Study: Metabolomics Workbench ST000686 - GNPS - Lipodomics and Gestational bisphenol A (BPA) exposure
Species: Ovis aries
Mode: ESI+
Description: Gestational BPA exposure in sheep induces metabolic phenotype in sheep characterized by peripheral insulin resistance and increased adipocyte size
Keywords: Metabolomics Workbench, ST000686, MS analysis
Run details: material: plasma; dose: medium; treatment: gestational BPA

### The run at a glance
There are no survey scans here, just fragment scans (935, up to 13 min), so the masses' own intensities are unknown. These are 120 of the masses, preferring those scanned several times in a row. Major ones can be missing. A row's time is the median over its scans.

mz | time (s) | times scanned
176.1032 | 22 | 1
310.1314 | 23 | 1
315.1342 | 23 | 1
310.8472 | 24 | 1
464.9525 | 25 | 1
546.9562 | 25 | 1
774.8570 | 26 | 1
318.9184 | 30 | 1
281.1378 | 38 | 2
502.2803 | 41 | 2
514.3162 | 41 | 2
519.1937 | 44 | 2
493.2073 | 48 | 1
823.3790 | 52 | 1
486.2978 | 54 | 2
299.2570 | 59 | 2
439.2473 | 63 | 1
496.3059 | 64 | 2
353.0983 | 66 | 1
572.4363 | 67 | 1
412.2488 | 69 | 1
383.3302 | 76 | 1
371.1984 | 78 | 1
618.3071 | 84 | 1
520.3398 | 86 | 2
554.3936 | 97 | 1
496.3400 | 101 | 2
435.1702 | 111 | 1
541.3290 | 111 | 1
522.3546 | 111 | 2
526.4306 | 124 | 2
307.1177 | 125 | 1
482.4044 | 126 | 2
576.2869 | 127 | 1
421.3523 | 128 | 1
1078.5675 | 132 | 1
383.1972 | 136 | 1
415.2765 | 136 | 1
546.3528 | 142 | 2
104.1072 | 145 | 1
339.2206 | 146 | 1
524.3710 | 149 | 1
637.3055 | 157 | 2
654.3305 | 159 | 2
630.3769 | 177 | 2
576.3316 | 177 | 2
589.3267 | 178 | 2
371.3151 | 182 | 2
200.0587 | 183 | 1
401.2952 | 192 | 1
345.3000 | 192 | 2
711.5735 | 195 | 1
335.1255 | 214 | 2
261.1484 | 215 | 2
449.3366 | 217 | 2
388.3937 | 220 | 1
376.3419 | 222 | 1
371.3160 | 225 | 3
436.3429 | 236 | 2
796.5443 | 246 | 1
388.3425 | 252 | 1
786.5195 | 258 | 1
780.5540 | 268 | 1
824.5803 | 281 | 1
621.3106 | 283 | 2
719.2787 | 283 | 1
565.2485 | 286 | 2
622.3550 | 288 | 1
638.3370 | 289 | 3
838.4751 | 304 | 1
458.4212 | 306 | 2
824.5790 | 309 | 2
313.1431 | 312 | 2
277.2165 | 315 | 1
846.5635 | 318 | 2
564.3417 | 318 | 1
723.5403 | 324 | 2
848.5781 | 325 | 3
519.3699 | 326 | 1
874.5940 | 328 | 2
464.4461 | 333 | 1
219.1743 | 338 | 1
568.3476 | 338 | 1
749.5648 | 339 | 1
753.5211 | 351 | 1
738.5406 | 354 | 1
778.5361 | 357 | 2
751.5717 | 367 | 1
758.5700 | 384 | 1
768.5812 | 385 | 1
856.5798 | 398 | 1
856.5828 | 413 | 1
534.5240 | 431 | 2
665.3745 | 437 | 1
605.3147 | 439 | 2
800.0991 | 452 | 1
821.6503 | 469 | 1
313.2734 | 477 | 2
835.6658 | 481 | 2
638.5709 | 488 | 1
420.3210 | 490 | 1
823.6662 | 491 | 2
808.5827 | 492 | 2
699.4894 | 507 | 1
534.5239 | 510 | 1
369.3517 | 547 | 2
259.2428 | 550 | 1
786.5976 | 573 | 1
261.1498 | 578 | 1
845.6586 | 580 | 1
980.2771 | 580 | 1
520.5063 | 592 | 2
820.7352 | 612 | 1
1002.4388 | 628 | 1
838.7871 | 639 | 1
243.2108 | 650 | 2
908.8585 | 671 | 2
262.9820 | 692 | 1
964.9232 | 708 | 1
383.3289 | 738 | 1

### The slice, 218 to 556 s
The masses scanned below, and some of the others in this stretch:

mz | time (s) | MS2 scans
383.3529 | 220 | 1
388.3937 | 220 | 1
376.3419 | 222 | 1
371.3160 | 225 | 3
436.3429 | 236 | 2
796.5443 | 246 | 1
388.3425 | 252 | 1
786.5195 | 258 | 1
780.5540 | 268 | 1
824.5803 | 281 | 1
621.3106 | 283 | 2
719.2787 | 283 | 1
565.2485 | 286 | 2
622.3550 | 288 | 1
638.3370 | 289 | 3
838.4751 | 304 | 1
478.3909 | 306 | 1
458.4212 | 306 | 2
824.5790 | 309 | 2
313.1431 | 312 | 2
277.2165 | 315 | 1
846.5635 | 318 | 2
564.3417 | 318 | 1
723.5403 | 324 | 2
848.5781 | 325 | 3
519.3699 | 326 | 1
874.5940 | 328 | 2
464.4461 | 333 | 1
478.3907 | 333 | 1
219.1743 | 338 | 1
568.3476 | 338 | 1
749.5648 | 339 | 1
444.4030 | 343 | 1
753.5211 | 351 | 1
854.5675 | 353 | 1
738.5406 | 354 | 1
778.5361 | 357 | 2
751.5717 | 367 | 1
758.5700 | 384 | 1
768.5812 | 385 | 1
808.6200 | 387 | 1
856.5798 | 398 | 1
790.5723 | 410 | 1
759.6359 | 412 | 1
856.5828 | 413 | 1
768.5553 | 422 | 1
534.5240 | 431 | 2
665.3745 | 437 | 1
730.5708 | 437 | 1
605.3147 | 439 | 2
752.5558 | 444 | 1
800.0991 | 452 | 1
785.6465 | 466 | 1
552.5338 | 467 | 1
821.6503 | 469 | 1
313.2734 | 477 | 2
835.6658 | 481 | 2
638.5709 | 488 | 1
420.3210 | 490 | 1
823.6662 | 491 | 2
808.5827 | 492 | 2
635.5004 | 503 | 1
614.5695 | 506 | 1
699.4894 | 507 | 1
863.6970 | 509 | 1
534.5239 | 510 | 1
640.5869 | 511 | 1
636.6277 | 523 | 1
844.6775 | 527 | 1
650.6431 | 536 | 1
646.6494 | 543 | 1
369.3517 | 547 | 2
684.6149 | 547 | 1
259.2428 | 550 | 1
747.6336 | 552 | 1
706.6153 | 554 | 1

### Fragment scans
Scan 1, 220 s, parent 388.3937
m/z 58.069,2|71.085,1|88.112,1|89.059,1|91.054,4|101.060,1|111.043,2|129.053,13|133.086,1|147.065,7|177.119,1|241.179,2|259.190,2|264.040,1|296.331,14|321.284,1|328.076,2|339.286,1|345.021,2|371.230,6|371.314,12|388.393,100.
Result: Likely N-Benzyldimethylstearyl ammonium, CCCCCCCCCCCCCCCCCC[N+](C)(C)Cc1ccccc1 or a close isomer (C27H50N, [M]+).

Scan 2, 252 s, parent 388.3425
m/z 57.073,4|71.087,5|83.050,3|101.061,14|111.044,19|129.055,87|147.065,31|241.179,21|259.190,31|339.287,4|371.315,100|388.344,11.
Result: Ion formula C22H46NO4+; adduct and structure open. Class: Fatty Acyls.
Assigned peaks:
  101.061 C5H9O2+
  111.044 C6H7O2+
  129.055 C6H9O3+
  147.065 C6H11O4+
  259.190 C14H27O4+
  339.287 C21H39O3+
  371.315 C22H43O4+
  388.344 precursor

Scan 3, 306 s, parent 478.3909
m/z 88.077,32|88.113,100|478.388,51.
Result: Ion formula C29H52NO4+; adduct and structure open. Class: Steroids and steroid derivatives.
Assigned peaks:
  88.113 C5H14N+
  478.388 precursor

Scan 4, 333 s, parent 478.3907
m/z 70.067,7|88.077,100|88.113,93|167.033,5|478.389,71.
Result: Ion formula probably C29H52NO4+. This scan alone may not settle the call.
Assigned peaks:
  88.077 C4H10NO+
  88.113 C5H14N+
  167.033 C8H7O4+
  478.389 precursor

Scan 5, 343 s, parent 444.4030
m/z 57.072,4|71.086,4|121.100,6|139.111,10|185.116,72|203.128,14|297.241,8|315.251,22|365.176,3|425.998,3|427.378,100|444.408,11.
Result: C26H54NO4+; most likely C26H50O4 as [M+NH4]+. No structure assigned. Class: Fatty Acyls.
Assigned peaks:
  71.086 C5H11+
  121.100 C9H13+
  139.111 C9H15O+
  203.128 C10H19O4+
  315.251 C18H35O4+
  427.378 C26H51O4+
  444.408 precursor

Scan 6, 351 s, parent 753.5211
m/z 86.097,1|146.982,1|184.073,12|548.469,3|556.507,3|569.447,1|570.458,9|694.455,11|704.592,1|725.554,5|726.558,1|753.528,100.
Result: Ion formula probably C40H76NNaO8P+. What was isolated is the M+1 isotope of that ion.

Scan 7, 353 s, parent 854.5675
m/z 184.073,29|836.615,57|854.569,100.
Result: Fragments are those of a phosphatidylcholine. Mass fits PC 42:10, C50H80NO8P, as [M+H]+. Only the total of carbons and double bonds is known.
Assigned peaks:
  184.073 C5H15NO4P+
  854.569 precursor

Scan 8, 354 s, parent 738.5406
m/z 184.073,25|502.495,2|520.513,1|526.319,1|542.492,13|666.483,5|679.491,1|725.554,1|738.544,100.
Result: Lipid: PC O-34:5 (C42H76NO7P, [M+H]+). Only the total of carbons and double bonds is known.
Assigned peaks:
  184.073 C5H15NO4P+
  542.492 C36H64NO2+
  666.483 C38H69NO6P+
  738.544 precursor

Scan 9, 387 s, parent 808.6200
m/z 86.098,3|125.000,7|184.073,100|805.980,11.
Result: Ion formula probably C47H87NO7P+. Class: Glycerophospholipids.
Assigned peaks:
  125.000 C2H6O4P+
  184.073 C5H15NO4P+

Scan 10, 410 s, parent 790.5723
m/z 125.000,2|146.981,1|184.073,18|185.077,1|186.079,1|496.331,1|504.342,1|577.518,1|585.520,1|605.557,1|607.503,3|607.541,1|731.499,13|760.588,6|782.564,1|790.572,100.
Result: Probably PC O-38:7, C46H80NO7P, as [M+H]+.
Assigned peaks:
  125.000 C2H6O4P+
  184.073 C5H15NO4P+
  504.342 C26H51NO6P+
  577.518 C37H69O4+
  731.499 C43H72O7P+
  790.572 precursor

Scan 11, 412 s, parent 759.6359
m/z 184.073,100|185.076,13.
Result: C43H88N2O6P+; most likely C43H87N2O6P as [M+H]+. No structure assigned. Class: Sphingolipids.
Assigned peaks:
  184.073 C5H15NO4P+

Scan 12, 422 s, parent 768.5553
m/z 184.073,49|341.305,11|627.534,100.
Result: Ion formula C43H79NO8P+; adduct and structure open. Class: Glycerophospholipids.
Assigned peaks:
  184.073 C5H15NO4P+
  341.305 C21H41O3+
  627.534 C41H71O4+

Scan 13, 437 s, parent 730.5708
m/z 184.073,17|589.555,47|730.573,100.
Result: Ion formula C41H81NO7P+; adduct and structure open. Class: Glycerophospholipids.
Assigned peaks:
  184.073 C5H15NO4P+
  589.555 C39H73O3+
  730.573 precursor

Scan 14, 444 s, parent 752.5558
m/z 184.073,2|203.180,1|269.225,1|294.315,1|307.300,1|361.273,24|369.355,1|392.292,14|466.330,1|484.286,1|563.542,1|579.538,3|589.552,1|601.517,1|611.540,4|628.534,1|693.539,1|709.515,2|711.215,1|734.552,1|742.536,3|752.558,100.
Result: Ion formula C43H79NO7P+; adduct and structure open. Class: Glycerophospholipids.
Assigned peaks:
  184.073 C5H15NO4P+
  203.180 C15H23+
  269.225 C20H29+
  294.315 C20H40N+
  361.273 C23H37O3+
  589.552 C39H73O3+
  601.517 C39H69O4+
  611.540 C41H71O3+
  709.515 C41H74O7P+
  734.552 C43H77NO6P+
  752.558 precursor

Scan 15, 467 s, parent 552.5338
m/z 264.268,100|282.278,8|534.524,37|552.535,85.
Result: C35H70NO3+; most likely C35H69NO3 as [M+H]+. No structure assigned. Class: Sphingolipids.
Assigned peaks:
  264.268 C18H34N+
  282.278 C18H36NO+
  534.524 C35H68NO2+
  552.535 precursor

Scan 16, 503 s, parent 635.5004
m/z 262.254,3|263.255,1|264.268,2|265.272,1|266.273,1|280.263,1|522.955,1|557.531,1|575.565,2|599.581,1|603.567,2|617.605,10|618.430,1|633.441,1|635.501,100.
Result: Ion formula C37H72KO5+; adduct and structure open. This ion alone may not settle the call.

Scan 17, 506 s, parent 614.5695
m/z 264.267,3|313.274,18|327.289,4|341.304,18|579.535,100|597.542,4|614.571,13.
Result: [M+NH4]+ of C37H72O5. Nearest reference: DG 16:0_18:0; the fit is partial. Class: diacylglycerol.
Assigned peaks:
  313.274 C19H37O3+
  327.289 C20H39O3+
  341.304 C21H41O3+
  579.535 C37H71O4+
  614.571 precursor

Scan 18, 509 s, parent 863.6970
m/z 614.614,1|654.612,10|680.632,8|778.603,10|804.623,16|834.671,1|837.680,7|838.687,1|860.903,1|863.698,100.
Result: Lipid SM 44:2;O2 (C49H97N2O6P, [M+Na]+); chains and positions are not fixed.
Assigned peaks:
  778.603 C44H86NNaO6P+
  804.623 C46H88NNaO6P+
  834.671 C48H94NNaO6P+
  863.698 precursor

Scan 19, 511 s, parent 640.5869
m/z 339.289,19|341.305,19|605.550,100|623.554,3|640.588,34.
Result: C39H78NO5+; most likely C39H74O5 as [M+NH4]+. No structure assigned. Class: Glycerolipids.
Assigned peaks:
  339.289 C21H39O3+
  341.305 C21H41O3+
  605.550 C39H73O4+
  640.588 precursor

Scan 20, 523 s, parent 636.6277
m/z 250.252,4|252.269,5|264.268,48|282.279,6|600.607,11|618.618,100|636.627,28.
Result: The fragments point to ceramide: Cer 18:1;O2/23:0, C41H81NO3, [M+H]+.
Assigned peaks:
  252.269 C17H34N+
  264.268 C18H34N+
  282.279 C18H36NO+
  600.607 C41H78NO+
  618.618 C41H80NO2+
  636.627 precursor

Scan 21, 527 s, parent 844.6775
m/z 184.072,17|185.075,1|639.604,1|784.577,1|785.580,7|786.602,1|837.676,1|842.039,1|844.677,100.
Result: Lipid: PC 40:1 (C48H94NO8P, [M+H]+). Only the total of carbons and double bonds is known.
Assigned peaks:
  184.072 C5H15NO4P+
  786.602 C44H85NO8P+
  844.677 precursor

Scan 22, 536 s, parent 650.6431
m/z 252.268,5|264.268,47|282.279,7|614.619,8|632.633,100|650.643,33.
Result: Lipid: Cer 18:1;O2/24:0 (C42H83NO3, [M+H]+). Double-bond positions are not determined.
Assigned peaks:
  252.268 C17H34N+
  264.268 C18H34N+
  282.279 C18H36NO+
  614.619 C42H80NO+
  632.633 C42H82NO2+
  650.643 precursor

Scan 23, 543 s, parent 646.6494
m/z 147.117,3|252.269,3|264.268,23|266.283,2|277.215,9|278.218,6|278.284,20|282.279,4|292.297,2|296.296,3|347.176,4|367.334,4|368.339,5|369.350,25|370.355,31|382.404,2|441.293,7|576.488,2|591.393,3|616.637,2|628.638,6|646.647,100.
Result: ceramide; Cer 43:1;O2; C43H85NO3; [M+H-H2O]+. Only the total of carbons and double bonds is known.
Assigned peaks:
  147.117 C11H15+
  252.269 C17H34N+
  264.268 C18H34N+
  266.283 C18H36N+
  277.215 C18H29O2+
  278.284 C19H36N+
  282.279 C18H36NO+
  296.296 C19H38NO+
  382.404 C25H52NO+
  616.637 C42H82NO+
  628.638 C43H82NO+
  646.647 precursor

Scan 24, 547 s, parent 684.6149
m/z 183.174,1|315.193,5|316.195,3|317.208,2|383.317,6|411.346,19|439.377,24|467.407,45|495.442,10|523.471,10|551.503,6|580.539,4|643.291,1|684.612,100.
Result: [M+NH4]+ of TG 38:0, C41H78O6 (rule-based lipid annotation). Only the total of carbons and double bonds is known.
Assigned peaks:
  383.317 C23H43O4+
  411.346 C25H47O4+
  439.377 C27H51O4+
  467.407 C29H55O4+
  495.442 C31H59O4+
  523.471 C33H63O4+
  551.503 C35H67O4+
  684.612 precursor

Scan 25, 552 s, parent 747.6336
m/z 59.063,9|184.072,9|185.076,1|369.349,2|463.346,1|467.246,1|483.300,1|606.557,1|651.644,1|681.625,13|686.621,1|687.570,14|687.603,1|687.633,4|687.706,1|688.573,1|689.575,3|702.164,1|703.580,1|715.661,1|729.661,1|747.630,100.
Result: sphingomyelin; SM 37:0;O2; C42H87N2O6P; [M+H]+. Sum composition; the individual chains are not resolved.
Assigned peaks:
  369.349 C22H45N2O2+
  606.557 C35H77NO4P+
  651.644 C41H83N2O3+
  686.621 C41H85NO4P+
  687.570 C40H80O6P+
  687.603 C41H84O5P+
  747.630 precursor

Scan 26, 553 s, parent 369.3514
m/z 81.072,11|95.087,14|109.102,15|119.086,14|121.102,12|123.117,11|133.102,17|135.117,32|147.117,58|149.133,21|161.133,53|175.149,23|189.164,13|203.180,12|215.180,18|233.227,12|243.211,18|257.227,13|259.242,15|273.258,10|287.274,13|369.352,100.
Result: Ion formula C27H45+; adduct and structure open. Class: Steroids and steroid derivatives.
Assigned peaks:
  109.102 C8H13+
  119.086 C9H11+
  121.102 C9H13+
  123.117 C9H15+
  133.102 C10H13+
  135.117 C10H15+
  147.117 C11H15+
  149.133 C11H17+
  161.133 C12H17+
  175.149 C13H19+
  189.164 C14H21+
  203.180 C15H23+
  215.180 C16H23+
  233.227 C17H29+
  243.211 C18H27+
  257.227 C19H29+
  259.242 C19H31+
  273.258 C20H33+
  287.274 C21H35+
  369.352 precursor

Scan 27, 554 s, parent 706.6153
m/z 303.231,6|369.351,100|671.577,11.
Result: Lipid CE 20:4;O (C47H76O3, [M+NH4]+); chains and positions are not fixed.
Assigned peaks:
  303.231 C20H31O2+
  369.351 C27H45+
  671.577 C47H75O2+

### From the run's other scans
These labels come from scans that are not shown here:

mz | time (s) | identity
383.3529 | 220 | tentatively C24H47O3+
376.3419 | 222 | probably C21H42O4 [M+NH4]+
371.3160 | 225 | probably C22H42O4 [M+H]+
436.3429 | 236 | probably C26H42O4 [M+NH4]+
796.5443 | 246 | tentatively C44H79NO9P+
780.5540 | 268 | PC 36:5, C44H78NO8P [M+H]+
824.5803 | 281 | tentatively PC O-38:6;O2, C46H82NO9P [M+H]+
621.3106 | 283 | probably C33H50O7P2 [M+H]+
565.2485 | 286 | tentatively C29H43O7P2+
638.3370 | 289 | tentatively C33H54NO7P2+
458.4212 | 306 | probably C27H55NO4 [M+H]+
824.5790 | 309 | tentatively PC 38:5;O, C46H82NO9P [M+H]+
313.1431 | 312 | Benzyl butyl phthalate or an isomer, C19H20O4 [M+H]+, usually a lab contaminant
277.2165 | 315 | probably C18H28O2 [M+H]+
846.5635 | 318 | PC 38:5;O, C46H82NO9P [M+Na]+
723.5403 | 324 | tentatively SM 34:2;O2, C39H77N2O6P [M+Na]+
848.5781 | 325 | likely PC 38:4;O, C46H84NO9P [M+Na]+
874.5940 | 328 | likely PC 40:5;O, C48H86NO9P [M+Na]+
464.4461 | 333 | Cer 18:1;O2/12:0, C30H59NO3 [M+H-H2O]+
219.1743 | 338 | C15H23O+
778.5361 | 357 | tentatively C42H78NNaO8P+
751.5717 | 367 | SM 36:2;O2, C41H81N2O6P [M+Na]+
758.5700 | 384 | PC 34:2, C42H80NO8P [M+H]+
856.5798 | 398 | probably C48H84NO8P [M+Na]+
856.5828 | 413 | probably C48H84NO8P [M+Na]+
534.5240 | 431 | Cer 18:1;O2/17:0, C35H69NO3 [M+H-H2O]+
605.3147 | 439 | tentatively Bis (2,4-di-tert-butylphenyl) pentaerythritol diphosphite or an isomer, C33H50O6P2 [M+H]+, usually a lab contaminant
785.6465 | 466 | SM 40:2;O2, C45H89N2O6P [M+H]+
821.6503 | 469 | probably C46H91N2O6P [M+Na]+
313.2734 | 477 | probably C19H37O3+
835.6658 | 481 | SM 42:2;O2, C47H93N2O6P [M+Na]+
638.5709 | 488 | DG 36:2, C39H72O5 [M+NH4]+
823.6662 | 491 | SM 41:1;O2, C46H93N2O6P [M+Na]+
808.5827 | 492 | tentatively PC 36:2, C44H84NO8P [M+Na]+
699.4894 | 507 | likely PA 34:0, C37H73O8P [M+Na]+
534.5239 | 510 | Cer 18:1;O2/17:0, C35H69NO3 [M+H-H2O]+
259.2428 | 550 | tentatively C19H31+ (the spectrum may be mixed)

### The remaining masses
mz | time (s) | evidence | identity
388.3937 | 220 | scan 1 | likely N-Benzyldimethylstearyl ammonium or an isomer, C27H50N [M]+, usually a lab contaminant
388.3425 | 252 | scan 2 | C22H46NO4+
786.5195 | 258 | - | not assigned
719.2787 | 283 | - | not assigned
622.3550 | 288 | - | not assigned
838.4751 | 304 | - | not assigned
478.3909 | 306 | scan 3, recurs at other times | C29H52NO4+ (perhaps background, or a peak's tail)
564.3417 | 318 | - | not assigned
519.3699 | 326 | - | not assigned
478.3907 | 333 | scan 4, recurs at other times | tentatively C29H52NO4+ (perhaps background, or a peak's tail)
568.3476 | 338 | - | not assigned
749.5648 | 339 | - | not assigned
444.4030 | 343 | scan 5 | probably C26H50O4 [M+NH4]+
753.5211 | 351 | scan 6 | perhaps an isotope peak of C40H76NNaO8P+
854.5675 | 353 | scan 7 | PC 42:10, C50H80NO8P [M+H]+
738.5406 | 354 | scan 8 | PC O-34:5, C42H76NO7P [M+H]+
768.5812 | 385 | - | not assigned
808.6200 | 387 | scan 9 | tentatively C47H87NO7P+
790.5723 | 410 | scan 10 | likely PC O-38:7, C46H80NO7P [M+H]+
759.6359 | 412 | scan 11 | probably C43H87N2O6P [M+H]+
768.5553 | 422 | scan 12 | C43H79NO8P+
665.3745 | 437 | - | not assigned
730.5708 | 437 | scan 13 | C41H81NO7P+
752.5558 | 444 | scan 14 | C43H79NO7P+
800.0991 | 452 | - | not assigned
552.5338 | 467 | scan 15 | probably C35H69NO3 [M+H]+
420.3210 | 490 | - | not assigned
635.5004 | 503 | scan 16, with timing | probably [M+K]+ of the molecule that gives 614.5695 (tentatively DG 16:0_18:0 or an isomer)
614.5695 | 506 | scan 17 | tentatively DG 16:0_18:0 or an isomer, C37H72O5 [M+NH4]+
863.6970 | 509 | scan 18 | SM 44:2;O2, C49H97N2O6P [M+Na]+
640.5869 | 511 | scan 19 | probably C39H74O5 [M+NH4]+
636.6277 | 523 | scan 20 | Cer 18:1;O2/23:0, C41H81NO3 [M+H]+
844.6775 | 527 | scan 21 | PC 40:1, C48H94NO8P [M+H]+
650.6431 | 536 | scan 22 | Cer 18:1;O2/24:0, C42H83NO3 [M+H]+
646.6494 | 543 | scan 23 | Cer 43:1;O2, C43H85NO3 [M+H-H2O]+
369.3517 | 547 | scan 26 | C27H45+
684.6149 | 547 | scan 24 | TG 38:0, C41H78O6 [M+NH4]+
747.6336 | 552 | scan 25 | SM 37:0;O2, C42H87N2O6P [M+H]+
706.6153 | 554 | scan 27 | CE 20:4;O, C47H76O3 [M+NH4]+

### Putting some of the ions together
- At 506 s, 2 masses probably come from one molecule, tentatively DG 16:0_18:0 or an isomer (C37H72O5): 614.5695 [M+NH4]+ and 635.5004 [M+K]+.